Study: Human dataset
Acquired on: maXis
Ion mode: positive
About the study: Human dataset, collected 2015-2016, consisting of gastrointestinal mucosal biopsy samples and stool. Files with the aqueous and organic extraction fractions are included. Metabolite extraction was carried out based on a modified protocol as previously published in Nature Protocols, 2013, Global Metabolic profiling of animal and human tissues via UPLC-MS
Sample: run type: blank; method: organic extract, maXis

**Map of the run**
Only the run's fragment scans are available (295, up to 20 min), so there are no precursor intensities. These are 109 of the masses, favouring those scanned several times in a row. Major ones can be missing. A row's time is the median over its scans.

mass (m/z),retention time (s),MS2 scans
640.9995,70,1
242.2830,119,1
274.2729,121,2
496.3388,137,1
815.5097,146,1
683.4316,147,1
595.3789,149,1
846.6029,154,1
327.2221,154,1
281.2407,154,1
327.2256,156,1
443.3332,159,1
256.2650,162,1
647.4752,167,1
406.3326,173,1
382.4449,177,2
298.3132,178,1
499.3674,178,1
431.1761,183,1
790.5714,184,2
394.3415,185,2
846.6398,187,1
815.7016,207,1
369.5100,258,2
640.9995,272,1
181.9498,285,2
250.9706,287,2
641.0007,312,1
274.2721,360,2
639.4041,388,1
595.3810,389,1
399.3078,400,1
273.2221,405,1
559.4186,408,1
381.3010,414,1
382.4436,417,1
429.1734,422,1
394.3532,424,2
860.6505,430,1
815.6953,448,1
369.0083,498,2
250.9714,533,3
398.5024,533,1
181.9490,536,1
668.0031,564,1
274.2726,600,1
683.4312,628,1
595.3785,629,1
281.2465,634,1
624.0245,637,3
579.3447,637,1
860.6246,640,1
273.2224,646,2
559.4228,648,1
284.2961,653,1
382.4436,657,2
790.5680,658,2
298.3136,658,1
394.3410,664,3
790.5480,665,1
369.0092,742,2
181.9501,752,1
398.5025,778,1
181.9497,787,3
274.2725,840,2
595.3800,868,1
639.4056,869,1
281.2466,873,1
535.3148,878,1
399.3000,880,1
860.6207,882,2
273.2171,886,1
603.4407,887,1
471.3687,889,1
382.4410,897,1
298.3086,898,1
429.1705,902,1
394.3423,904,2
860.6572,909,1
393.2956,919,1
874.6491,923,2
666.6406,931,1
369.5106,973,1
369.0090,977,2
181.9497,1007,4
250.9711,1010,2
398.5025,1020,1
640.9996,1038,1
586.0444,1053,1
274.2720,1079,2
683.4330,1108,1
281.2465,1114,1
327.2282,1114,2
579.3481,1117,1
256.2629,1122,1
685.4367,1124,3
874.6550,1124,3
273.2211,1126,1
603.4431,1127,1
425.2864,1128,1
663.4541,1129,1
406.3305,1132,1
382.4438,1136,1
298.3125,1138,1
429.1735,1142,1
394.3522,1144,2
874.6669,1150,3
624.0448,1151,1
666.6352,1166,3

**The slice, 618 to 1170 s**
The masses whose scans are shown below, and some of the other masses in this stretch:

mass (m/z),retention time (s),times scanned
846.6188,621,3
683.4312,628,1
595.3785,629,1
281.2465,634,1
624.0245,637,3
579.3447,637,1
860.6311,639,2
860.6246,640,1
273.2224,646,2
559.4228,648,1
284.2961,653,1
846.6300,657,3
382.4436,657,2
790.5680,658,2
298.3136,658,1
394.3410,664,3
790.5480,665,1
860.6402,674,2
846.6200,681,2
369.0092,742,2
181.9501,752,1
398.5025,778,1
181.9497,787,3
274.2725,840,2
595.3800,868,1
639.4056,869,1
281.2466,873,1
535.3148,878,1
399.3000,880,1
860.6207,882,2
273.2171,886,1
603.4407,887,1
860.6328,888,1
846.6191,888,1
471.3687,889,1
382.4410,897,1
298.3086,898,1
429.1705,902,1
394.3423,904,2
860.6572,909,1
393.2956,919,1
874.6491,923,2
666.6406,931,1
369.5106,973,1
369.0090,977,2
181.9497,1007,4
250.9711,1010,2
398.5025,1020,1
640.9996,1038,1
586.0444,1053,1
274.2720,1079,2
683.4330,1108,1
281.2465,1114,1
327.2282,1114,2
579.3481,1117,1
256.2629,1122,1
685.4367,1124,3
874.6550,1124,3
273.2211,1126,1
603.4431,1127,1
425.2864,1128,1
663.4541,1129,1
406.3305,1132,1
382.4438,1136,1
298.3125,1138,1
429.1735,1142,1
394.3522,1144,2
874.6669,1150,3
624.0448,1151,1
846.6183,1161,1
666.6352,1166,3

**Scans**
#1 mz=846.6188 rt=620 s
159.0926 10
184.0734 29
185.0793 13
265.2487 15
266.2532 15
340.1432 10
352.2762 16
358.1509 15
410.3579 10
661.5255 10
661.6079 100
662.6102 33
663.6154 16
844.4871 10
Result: Fragments are those of a phosphatidylserine. Mass fits PS 40:1, C46H88NO10P, as [M+H]+.

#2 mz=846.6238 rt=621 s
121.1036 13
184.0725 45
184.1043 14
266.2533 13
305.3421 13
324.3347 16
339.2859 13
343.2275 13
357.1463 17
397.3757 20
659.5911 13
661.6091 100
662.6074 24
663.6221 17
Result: [M+H]+ of PS 40:1, C46H88NO10P (rule-based lipid annotation).
Fragment ions:
  339.2859: C21H39O3+
  343.2275: C22H31O3+
  661.6091: C43H81O4+
  662.6074: C42H80NO4+

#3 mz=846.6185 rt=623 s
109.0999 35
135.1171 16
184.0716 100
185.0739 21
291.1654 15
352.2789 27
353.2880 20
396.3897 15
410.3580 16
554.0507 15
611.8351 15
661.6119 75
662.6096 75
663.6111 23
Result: [M+H]+ of PS 40:1, C46H88NO10P (rule-based lipid annotation).
Fragment ions:
  109.0999: C8H13+
  135.1171: C10H15+
  661.6119: C43H81O4+
  662.6096: C42H80NO4+

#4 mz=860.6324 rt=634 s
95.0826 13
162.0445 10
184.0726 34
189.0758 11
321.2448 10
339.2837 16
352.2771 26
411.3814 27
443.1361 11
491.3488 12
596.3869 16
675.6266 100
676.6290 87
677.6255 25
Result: PS 41:1, C47H90NO10P, [M+H]+; phosphatidylserine by its class-specific fragments.
Fragment ions:
  189.0758: C8H13O5+
  411.3814: C26H51O3+
  491.3488: C26H52O6P+
  596.3869: C29H59NO9P+
  675.6266: C44H83O4+

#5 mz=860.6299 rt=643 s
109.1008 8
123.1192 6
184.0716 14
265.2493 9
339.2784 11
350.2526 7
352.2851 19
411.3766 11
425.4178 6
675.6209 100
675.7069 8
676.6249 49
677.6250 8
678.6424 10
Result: Probably PS 41:1, C47H90NO10P, as [M+H]+. (p = 0.71).
Fragment ions:
  109.1008: C8H13+
  184.0716: C5H15NO4P+
  350.2526: C17H36NO6+
  352.2851: C21H38NO3+

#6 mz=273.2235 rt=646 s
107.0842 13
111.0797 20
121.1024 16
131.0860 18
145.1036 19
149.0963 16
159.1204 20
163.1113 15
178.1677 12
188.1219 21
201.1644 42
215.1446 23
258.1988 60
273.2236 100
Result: Small ions: 131.0860 C10H11+. No formula scored well. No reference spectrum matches.

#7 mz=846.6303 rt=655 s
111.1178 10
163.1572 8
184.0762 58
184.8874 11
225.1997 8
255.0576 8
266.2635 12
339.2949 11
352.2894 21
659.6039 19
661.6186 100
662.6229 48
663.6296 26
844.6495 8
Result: Small ions: 111.1178 C8H15+. No formula scored well. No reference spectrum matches.

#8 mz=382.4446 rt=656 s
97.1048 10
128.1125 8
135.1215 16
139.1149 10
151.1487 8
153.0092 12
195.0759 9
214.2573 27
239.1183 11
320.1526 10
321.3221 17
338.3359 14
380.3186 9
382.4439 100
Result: Small ions: 151.1487 C11H19+. No formula scored well. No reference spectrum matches.

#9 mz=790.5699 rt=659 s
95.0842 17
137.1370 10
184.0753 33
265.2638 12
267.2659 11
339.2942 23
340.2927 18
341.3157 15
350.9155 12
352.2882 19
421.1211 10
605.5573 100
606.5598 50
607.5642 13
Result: Ion formula probably C46H81NO7P+. The call may need more than this one scan.

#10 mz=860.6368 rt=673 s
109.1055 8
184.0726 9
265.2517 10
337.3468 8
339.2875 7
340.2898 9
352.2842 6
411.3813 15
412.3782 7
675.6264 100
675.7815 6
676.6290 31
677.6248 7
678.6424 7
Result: Fragments are those of a phosphatidylserine. Mass fits PS 41:1, C47H90NO10P, as [M+H]+.
Fragment ions:
  265.2517: C18H33O+
  337.3468: C23H45O+
  339.2875: C21H39O3+
  352.2842: C21H38NO3+
  411.3813: C26H51O3+
  412.3782: C25H50NO3+
  675.6264: C44H83O4+

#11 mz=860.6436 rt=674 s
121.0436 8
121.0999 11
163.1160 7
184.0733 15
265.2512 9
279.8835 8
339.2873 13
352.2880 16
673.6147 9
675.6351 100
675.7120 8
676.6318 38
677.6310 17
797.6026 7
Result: Probably PS 41:1, C47H90NO10P, as [M+H]+. This scan alone may not settle the call. (p = 0.79).
Fragment ions:
  121.0999: C9H13+
  184.0733: C5H15NO4P+
  265.2512: C18H33O+
  339.2873: C21H39O3+
  673.6147: C44H81O4+
  675.6351: C41H88O4P+
  676.6318: C40H87NO4P+
  797.6026: C46H86O8P+ (CH5NO2 lost)

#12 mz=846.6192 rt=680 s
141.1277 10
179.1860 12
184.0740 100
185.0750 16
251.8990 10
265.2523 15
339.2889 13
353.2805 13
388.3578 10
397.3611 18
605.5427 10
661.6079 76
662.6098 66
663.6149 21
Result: Fragments are those of a phosphatidylserine. Mass fits PS 40:1, C46H88NO10P, as [M+H]+. Sum composition; the individual chains are not resolved.
Fragment ions:
  141.1277: C9H17O+
  265.2523: C18H33O+
  339.2889: C21H39O3+
  388.3578: C26H46NO+
  662.6098: C42H80NO4+

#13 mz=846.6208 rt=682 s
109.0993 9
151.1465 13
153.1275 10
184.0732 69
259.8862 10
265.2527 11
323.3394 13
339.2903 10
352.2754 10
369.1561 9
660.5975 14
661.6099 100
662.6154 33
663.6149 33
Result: [M+H]+ of PS 40:1, C46H88NO10P (rule-based lipid annotation).
Fragment ions:
  151.1465: C11H19+
  153.1275: C10H17O+
  265.2527: C18H33O+
  339.2903: C21H39O3+
  661.6099: C43H81O4+

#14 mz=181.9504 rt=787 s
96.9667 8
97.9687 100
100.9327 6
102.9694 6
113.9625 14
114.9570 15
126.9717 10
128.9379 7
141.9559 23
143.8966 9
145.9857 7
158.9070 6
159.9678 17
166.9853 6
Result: Likely inorganic or metal-containing ion. (p = 0.80)

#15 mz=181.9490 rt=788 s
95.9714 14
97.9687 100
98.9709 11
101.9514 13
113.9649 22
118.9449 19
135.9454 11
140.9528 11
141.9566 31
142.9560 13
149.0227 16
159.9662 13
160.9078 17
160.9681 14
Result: Likely inorganic or metal-containing ion. This scan alone may not settle the call. (p = 0.78)

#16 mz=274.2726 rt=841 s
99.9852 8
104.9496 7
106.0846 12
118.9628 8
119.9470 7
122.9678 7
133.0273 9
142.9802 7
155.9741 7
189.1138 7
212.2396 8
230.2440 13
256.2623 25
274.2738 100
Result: Ion formula probably C16H36NO2+.

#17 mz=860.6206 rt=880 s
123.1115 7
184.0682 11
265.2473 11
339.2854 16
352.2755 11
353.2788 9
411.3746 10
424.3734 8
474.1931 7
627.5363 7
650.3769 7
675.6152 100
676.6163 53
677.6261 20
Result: No formula scored well. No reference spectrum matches.

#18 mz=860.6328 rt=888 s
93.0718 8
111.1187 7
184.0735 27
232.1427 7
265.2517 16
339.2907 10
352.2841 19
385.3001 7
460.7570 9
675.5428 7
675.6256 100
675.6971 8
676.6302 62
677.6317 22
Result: Fragments are those of a phosphatidylserine. Mass fits PS 41:1, C47H90NO10P, as [M+H]+.
Fragment ions:
  265.2517: C18H33O+
  352.2841: C21H38NO3+
  675.6256: C44H83O4+
  675.6971: C46H91O2+
  676.6302: C40H87NO4P+

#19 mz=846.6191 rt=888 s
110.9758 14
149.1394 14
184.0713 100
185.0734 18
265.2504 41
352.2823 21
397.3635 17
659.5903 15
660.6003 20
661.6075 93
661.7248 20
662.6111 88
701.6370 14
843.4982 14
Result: Lipid: PS 40:1 (C46H88NO10P, [M+H]+). Only the total of carbons and double bonds is known.
Fragment ions:
  265.2504: C18H33O+
  352.2823: C21H38NO3+
  397.3635: C25H49O3+
  660.6003: C39H83NO4P+

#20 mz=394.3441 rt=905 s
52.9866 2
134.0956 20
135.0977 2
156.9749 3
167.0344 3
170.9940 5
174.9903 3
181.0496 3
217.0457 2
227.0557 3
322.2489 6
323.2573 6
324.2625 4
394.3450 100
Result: Ion formula probably C28H44N+. This scan alone may not settle the call.

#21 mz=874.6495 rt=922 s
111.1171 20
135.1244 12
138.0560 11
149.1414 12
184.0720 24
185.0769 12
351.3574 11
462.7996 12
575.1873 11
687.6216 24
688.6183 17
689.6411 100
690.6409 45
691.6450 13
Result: Lipid: PS 42:1 (C48H92NO10P, [M+H]+). Sum composition; the individual chains are not resolved.
Fragment ions:
  111.1171: C8H15+
  689.6411: C45H85O4+
  690.6409: C44H84NO4+

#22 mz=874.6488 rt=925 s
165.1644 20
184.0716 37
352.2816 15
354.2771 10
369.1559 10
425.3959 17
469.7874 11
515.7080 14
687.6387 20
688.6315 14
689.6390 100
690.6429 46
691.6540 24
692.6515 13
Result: Level 3: PS 42:1 | C48H92NO10P | [M+H]+.
Fragment ions:
  165.1644: C12H21+
  352.2816: C21H38NO3+
  425.3959: C27H53O3+
  687.6387: C42H88O4P+
  688.6315: C41H87NO4P+
  692.6515: C44H86NO4+

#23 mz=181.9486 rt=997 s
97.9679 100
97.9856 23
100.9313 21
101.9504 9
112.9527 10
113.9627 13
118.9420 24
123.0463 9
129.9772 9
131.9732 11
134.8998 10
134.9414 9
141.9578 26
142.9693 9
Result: Likely inorganic or metal-containing ion. This scan alone may not settle the call. (p = 0.76)

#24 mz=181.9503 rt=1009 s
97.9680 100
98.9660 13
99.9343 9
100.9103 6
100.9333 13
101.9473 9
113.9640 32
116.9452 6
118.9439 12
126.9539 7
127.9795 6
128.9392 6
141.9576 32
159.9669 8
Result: Likely inorganic or metal-containing ion. (p = 0.80)

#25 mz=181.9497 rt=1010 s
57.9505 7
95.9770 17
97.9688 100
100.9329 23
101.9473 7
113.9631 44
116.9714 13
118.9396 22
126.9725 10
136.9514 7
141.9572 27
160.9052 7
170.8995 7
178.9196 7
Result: Likely inorganic or metal-containing ion. (p = 0.80)

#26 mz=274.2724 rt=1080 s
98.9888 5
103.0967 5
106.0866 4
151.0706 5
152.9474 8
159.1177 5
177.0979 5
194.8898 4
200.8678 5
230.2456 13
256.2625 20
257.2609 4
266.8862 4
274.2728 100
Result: Ion formula probably C16H36NO2+.

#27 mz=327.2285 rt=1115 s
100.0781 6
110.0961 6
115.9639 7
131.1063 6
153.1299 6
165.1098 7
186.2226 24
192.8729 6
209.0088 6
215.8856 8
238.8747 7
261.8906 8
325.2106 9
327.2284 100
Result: Small ions: 110.0961 C7H12N+. No formula scored well. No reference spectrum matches.

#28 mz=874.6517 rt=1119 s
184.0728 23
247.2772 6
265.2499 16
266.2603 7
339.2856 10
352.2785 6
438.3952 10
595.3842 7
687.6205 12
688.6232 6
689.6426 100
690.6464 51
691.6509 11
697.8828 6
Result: [M+H]+ of PS 42:1, C48H92NO10P (rule-based lipid annotation).
Fragment ions:
  265.2499: C18H33O+
  339.2856: C21H39O3+
  438.3952: C27H52NO3+
  688.6232: C44H82NO4+
  689.6426: C45H85O4+
  690.6464: C41H89NO4P+

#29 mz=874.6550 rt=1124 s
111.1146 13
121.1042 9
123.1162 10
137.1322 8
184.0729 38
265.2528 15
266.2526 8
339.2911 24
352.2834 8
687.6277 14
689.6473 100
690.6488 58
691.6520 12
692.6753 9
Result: PS 42:1, C48H92NO10P, [M+H]+; phosphatidylserine by its class-specific fragments.
Fragment ions:
  123.1162: C9H15+
  137.1322: C10H17+
  265.2528: C18H33O+
  352.2834: C21H38NO3+
  687.6277: C45H83O4+
  689.6473: C45H85O4+
  690.6488: C41H89NO4P+

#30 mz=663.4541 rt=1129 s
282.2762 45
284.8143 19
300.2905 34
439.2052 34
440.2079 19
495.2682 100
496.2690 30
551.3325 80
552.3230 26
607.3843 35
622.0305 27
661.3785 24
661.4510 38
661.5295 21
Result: Tentatively Tris(2,4-di-tert-butylphenyl)phosphate, CC(C)(C)c1ccc(OP(=O)(Oc2ccc(C(C)(C)C)cc2C(C)(C)C)Oc2ccc(C(C)(C)C)cc2C(C)(C)C)c(C(C)(C)C)c1 or a related isomer (C42H63O4P, [M+H]+).

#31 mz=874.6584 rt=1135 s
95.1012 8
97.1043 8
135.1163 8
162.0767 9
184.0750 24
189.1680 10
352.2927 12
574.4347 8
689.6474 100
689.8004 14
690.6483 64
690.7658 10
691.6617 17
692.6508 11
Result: Ion formula probably C48H93NO10P+. This scan alone may not settle the call. (p = 0.69).
Fragment ions:
  135.1163: C10H15+
  162.0767: C6H12NO4+
  184.0750: C12H10NO+
  689.6474: C45H85O4+
  690.6483: C41H89NO4P+
  691.6617: C45H87O4+

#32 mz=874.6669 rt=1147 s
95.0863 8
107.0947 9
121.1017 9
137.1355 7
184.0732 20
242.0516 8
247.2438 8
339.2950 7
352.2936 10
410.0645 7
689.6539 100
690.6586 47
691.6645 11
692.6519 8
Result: Small ions: 121.1017 C9H13+, 95.0863 C7H11+. No formula scored well. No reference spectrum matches.

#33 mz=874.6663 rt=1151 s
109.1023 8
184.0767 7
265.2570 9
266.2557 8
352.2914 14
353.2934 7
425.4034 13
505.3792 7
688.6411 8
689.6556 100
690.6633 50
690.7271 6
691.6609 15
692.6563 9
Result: Ion formula probably C52H93NO7P+.

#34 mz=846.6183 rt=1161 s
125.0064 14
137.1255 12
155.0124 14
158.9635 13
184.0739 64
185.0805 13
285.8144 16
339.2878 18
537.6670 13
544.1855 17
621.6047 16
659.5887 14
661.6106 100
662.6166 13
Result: [M+H]+ of PS 40:1, C46H88NO10P (rule-based lipid annotation).
Fragment ions:
  185.0805: C9H13O4+
  339.2878: C21H39O3+
  661.6106: C43H81O4+

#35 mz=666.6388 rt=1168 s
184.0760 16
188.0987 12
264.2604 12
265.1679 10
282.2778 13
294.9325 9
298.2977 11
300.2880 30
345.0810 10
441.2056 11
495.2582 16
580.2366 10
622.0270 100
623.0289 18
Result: Ion formula probably C42H84NO4+. Some main peaks are unassigned, so the spectrum may be mixed.

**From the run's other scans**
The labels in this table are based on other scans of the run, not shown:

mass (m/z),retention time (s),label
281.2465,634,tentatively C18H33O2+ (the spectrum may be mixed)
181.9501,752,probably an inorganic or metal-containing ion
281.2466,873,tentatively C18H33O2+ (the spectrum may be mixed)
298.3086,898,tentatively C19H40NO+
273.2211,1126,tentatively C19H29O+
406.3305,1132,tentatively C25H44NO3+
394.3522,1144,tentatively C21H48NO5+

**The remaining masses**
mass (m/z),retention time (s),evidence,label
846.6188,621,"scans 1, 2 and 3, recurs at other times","PS 40:1, C46H88NO10P [M+H]+ (perhaps background, or a peak's tail)"
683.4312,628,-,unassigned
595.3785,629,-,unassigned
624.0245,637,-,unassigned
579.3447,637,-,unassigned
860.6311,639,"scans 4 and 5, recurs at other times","PS 41:1, C47H90NO10P [M+H]+ (perhaps background, or a peak's tail)"
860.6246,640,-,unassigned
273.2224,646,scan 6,unassigned
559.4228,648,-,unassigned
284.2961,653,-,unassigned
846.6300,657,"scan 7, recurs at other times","unassigned (perhaps background, or a peak's tail)"
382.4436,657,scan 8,unassigned
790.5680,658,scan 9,tentatively C46H81NO7P+
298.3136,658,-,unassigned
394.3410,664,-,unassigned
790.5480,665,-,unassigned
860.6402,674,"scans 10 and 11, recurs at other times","PS 41:1, C47H90NO10P [M+H]+ (perhaps background, or a peak's tail)"
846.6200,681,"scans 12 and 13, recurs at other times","PS 40:1, C46H88NO10P [M+H]+ (perhaps background, or a peak's tail)"
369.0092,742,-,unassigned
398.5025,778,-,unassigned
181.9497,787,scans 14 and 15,probably an inorganic or metal-containing ion
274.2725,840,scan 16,tentatively C16H36NO2+
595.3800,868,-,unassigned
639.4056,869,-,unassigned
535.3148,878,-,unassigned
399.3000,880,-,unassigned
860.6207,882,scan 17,unassigned
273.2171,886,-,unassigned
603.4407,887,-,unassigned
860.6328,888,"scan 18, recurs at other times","PS 41:1, C47H90NO10P [M+H]+ (perhaps background, or a peak's tail)"
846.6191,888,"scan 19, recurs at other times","PS 40:1, C46H88NO10P [M+H]+ (perhaps background, or a peak's tail)"
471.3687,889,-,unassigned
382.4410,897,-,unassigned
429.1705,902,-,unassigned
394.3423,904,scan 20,tentatively C28H44N+
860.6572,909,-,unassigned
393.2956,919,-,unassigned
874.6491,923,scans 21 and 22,"PS 42:1, C48H92NO10P [M+H]+"
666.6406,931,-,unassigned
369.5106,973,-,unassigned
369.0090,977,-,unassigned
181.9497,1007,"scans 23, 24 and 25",probably an inorganic or metal-containing ion
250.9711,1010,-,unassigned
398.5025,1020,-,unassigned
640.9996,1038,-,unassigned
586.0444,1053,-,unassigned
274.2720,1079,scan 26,tentatively C16H36NO2+
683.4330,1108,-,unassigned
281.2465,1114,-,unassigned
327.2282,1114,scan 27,unassigned
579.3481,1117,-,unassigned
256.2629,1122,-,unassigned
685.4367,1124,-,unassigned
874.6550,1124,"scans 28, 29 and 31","PS 42:1, C48H92NO10P [M+H]+"
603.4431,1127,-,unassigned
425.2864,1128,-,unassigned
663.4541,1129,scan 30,"tentatively Tris(2,4-di-tert-butylphenyl)phosphate or an isomer, C42H63O4P [M+H]+, usually a lab contaminant"
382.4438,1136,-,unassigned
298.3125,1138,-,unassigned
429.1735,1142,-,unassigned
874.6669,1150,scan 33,tentatively C52H93NO7P+
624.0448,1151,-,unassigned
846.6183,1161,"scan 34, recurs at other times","PS 40:1, C46H88NO10P [M+H]+ (perhaps background, or a peak's tail)"
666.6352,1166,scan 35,tentatively C42H84NO4+ (the spectrum may be mixed)